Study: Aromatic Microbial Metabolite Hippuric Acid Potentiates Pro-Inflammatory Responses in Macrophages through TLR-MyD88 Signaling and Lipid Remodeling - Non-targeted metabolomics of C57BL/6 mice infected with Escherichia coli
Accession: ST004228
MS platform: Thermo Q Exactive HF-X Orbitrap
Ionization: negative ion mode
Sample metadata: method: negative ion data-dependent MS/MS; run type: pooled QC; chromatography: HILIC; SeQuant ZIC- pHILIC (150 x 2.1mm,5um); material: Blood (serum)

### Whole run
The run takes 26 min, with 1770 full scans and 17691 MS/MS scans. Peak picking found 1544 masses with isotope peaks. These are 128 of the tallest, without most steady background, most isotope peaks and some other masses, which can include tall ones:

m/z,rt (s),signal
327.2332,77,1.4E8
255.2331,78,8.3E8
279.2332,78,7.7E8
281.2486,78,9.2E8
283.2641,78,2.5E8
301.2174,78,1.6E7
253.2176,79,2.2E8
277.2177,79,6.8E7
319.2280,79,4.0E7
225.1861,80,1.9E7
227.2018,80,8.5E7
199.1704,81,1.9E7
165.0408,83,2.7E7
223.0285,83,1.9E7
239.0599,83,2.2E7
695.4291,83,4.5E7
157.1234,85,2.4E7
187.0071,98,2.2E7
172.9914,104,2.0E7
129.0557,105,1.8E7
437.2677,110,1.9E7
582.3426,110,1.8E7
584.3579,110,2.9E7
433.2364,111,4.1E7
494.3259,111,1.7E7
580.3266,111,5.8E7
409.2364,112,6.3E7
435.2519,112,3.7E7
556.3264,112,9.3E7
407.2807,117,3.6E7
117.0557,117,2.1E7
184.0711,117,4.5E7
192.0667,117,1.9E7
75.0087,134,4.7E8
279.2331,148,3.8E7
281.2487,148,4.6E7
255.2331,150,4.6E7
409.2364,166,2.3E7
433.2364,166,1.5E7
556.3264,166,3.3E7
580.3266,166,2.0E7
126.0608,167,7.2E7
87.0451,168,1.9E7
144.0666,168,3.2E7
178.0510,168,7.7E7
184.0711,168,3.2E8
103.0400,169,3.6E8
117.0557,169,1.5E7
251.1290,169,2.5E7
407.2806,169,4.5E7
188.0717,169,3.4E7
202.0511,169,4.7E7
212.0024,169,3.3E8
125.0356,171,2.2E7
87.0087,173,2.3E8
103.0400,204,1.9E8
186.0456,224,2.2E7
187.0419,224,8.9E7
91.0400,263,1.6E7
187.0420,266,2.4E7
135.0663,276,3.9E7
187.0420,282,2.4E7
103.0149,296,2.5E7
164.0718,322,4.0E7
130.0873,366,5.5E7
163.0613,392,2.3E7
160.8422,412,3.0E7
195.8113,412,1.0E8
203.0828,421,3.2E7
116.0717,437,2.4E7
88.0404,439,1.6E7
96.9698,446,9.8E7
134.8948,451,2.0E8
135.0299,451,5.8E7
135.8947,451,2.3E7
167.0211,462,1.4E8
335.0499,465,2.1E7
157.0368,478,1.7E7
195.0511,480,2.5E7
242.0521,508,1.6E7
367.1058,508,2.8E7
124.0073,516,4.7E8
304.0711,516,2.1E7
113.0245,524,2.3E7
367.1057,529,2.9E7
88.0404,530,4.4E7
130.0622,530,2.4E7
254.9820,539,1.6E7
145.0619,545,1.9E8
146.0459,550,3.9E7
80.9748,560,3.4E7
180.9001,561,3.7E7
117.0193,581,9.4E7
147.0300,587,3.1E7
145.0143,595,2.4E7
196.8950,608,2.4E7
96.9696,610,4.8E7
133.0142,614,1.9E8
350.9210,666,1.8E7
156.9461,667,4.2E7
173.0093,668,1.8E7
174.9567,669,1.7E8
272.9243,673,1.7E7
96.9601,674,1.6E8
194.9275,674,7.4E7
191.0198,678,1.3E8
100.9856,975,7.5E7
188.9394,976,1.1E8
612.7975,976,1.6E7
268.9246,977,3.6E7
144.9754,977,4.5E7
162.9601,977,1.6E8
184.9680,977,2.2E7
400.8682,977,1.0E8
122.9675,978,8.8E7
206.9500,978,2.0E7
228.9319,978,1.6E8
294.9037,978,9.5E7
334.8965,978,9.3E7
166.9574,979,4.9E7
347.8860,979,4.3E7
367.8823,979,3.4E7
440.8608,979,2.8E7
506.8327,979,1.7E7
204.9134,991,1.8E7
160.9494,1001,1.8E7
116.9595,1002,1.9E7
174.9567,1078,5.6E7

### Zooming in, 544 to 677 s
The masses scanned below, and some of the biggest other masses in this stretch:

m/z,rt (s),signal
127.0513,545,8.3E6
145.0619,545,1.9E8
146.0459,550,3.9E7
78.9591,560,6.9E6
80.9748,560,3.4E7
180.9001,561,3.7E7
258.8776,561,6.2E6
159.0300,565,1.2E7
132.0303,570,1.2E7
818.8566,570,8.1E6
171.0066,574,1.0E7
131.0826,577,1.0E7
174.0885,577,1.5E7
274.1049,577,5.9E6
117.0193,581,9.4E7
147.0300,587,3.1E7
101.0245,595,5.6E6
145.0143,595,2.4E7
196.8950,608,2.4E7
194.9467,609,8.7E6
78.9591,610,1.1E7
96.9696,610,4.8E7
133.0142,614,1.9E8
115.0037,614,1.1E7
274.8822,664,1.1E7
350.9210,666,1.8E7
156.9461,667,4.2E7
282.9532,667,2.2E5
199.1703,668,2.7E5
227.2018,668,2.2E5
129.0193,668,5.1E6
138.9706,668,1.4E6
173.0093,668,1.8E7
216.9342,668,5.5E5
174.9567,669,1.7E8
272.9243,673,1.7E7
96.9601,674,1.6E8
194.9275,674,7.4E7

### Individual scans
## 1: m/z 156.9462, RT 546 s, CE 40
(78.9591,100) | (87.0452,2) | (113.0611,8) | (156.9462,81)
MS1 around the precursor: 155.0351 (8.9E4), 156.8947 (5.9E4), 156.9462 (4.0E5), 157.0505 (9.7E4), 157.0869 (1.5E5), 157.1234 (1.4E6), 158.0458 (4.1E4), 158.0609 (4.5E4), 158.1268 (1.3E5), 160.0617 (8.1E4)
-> Reads as inorganic or metal-containing ion. The spectrum may be mixed.

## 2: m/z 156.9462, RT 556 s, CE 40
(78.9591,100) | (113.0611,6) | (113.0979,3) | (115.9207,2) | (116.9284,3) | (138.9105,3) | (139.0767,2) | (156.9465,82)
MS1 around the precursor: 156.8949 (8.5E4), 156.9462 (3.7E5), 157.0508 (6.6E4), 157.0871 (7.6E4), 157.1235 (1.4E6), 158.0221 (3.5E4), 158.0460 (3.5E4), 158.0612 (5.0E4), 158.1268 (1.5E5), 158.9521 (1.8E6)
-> Reads as inorganic or metal-containing ion. The spectrum may be mixed.

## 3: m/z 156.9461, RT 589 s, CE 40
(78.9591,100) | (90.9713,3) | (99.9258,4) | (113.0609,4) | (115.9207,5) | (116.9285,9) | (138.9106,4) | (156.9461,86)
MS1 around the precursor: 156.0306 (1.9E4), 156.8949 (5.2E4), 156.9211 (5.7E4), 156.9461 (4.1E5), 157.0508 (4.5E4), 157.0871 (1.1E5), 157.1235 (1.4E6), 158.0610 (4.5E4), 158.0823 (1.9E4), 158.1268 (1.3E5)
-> Reads as inorganic or metal-containing ion. The spectrum may be mixed.

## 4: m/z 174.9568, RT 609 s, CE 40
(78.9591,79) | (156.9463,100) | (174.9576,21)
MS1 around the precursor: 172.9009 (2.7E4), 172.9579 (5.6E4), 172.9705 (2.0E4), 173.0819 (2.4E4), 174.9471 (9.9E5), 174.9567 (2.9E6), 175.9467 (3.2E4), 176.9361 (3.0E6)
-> Likely Medronic acid, O=P(O)(O)CP(=O)(O)O (CH6O6P2, [M-H]-). Likely class: Organic phosphonic acids and derivatives.
Possible structures for CH6O6P2 [M-H]- (probability):
  Medronic acid, O=P(O)(O)CP(=O)(O)O, p=0.81
  something else, p=0.19
Peaks:
  78.9591 = O3P- metaphosphate
  156.9463 = CH3O5P2- (H2O lost)
  174.9576 = CH5O6P2- precursor

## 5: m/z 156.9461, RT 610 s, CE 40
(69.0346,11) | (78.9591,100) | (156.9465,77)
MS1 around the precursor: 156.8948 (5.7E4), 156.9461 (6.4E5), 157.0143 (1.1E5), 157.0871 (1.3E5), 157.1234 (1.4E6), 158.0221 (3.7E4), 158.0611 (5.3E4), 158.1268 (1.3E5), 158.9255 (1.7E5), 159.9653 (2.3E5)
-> Elutes with scan 4, and together they fit one molecule, CH6O6P2, as [M-H]- there and [M-H-H2O]- here. Without that clue: Reads as inorganic or metal-containing ion. The spectrum may be mixed.

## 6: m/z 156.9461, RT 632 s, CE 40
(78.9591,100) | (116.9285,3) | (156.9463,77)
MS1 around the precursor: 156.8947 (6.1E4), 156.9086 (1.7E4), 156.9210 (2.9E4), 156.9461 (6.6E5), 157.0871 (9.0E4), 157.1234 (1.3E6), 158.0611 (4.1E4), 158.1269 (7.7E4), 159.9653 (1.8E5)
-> This mass peaks at the same time as that of scan 4, and together they fit one molecule, CH6O6P2, as [M-H]- there and [M-H-H2O]- here. From this scan alone: Reads as inorganic or metal-containing ion. The spectrum may be mixed.

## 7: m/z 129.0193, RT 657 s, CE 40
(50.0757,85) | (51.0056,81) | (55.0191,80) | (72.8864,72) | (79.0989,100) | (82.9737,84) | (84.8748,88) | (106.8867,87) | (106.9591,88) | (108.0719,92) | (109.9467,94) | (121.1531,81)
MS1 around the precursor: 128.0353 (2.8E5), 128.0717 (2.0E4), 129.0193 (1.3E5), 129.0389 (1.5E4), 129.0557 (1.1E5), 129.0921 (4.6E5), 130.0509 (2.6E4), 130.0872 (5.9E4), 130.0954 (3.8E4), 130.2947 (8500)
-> Tentative composition C5H5O4-. Some main peaks are unassigned, so the spectrum may be mixed. The spectrum may be mixed.

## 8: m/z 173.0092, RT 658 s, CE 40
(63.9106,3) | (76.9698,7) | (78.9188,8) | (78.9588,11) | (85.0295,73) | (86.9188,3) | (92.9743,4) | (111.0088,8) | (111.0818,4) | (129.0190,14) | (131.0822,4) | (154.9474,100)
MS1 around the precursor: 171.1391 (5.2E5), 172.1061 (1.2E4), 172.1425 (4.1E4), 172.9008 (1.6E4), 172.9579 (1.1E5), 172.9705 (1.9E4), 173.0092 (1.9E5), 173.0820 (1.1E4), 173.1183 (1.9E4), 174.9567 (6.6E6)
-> Likely Aconitic acid, O=C(O)C=C(CC(=O)O)C(=O)O (C6H6O6, [M-H]-). Some main peaks are unassigned, so the spectrum may be mixed.

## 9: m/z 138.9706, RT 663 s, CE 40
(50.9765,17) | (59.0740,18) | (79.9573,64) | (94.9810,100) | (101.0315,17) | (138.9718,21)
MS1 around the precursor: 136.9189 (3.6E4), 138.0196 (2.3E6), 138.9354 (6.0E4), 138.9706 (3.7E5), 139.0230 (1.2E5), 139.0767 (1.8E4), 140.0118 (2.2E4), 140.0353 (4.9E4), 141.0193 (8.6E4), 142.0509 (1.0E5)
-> Likely Sulfoacetic acid, O=C(O)CS(=O)(=O)O (C2H4O5S, [M-H]-). Likely class: Organic sulfonic acids and derivatives.
Possible structures for C2H4O5S [M-H]- (probability):
  Sulfoacetic acid, O=C(O)CS(=O)(=O)O, p=0.80
  something else, p=0.20
Peaks:
  94.9810 = CH3O3S- (CO2 lost)
  138.9718 = C2H3O5S- precursor

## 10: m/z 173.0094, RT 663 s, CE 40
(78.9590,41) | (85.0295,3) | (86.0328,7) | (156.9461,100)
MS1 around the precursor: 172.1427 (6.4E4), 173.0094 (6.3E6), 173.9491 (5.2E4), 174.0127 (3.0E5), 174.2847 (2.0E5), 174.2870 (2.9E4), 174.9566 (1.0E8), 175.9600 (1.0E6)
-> C6H5O6-; most likely C6H6O6 as [M-H]-. No structure assigned. Some main peaks are unassigned, so the spectrum may be mixed.

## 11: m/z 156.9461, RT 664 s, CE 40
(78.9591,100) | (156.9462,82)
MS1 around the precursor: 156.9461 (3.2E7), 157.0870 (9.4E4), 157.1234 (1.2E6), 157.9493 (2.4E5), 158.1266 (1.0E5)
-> This mass peaks at the same time as that of scan 4, and together they fit one molecule, CH6O6P2, as [M-H]- there and [M-H-H2O]- here. Going by this scan only: Reads as inorganic or metal-containing ion. A better scan would help confirm this.

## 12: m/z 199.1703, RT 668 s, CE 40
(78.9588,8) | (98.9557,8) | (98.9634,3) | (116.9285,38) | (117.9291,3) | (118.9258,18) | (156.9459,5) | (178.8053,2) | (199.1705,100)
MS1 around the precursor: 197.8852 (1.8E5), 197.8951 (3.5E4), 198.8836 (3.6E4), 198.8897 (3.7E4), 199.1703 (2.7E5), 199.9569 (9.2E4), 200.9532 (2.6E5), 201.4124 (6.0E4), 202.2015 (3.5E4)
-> The ion is C12H23O2-. A better scan would help confirm this.

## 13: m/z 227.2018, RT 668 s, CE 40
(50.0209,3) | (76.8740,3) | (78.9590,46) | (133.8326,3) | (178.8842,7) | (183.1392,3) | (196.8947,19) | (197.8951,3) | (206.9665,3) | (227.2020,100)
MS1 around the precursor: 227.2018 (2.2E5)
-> Tentative composition C14H27O2-.

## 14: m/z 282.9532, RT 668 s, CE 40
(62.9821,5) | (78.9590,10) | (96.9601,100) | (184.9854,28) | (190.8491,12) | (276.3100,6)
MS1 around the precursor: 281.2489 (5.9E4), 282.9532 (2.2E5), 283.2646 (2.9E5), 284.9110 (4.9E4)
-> Reads as inorganic or metal-containing ion. The spectrum may be mixed.

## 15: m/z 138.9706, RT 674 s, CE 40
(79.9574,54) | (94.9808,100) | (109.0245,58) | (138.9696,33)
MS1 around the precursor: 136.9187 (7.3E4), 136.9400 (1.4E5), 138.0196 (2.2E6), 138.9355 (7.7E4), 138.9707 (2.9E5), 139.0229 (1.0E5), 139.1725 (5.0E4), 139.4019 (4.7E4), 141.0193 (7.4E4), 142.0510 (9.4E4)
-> Likely Sulfoacetic acid, O=C(O)CS(=O)(=O)O (C2H4O5S, [M-H]-).
Possible structures for C2H4O5S [M-H]- (probability):
  Sulfoacetic acid, O=C(O)CS(=O)(=O)O, p=0.79
  something else, p=0.21
Peaks:
  94.9808 = CH3O3S- (CO2 lost)
  138.9696 = C2H3O5S- precursor

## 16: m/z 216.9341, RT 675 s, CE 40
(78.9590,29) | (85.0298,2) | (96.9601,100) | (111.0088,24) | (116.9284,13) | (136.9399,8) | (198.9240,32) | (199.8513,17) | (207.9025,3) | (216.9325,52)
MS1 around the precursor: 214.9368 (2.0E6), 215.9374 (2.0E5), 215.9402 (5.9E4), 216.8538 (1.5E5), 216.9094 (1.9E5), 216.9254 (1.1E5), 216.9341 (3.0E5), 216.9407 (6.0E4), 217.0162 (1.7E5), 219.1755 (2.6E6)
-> Reads as inorganic or metal-containing ion. The spectrum may be mixed.

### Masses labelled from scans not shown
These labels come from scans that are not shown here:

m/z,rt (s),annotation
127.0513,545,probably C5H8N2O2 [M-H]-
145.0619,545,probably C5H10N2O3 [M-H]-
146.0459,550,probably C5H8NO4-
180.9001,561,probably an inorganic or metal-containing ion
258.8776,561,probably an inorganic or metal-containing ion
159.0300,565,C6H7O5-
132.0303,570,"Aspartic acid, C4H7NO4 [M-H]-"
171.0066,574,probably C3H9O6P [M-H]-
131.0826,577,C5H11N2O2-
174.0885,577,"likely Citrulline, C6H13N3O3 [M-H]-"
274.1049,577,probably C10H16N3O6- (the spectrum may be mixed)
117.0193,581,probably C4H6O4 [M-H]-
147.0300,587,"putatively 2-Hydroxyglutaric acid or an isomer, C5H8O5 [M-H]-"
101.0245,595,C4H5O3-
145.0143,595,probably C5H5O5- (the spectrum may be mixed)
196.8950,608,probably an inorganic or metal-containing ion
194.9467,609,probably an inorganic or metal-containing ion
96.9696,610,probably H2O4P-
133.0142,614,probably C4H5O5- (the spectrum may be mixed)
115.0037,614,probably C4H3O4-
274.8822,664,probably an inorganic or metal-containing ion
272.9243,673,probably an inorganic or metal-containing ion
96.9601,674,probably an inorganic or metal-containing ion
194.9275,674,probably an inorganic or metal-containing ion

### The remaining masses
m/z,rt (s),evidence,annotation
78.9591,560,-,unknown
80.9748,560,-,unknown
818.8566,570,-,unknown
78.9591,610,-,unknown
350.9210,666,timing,probably [2M-H]- of the molecule that gives 174.9567 (likely Medronic acid)
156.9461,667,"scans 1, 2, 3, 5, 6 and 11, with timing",probably [M-H-H2O]- of the molecule that gives 174.9567 (likely Medronic acid)
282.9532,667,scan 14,probably an inorganic or metal-containing ion
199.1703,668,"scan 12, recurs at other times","probably C12H23O2- (perhaps background, or a peak's tail)"
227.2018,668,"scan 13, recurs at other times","tentatively C14H27O2- (perhaps background, or a peak's tail)"
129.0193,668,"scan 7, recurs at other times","tentatively C5H5O4- (the spectrum may be mixed) (perhaps background, or a peak's tail)"
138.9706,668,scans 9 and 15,"likely Sulfoacetic acid, C2H4O5S [M-H]-"
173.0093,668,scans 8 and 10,"likely Aconitic acid, C6H6O6 [M-H]- (the spectrum may be mixed)"
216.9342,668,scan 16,probably an inorganic or metal-containing ion
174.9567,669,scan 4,"likely Medronic acid, CH6O6P2 [M-H]-"

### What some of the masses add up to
- At 669 s, 3 masses probably come from one molecule, likely Medronic acid (CH6O6P2): 174.9567 [M-H]-, 156.9461 [M-H-H2O]- and 350.9210 [2M-H]-.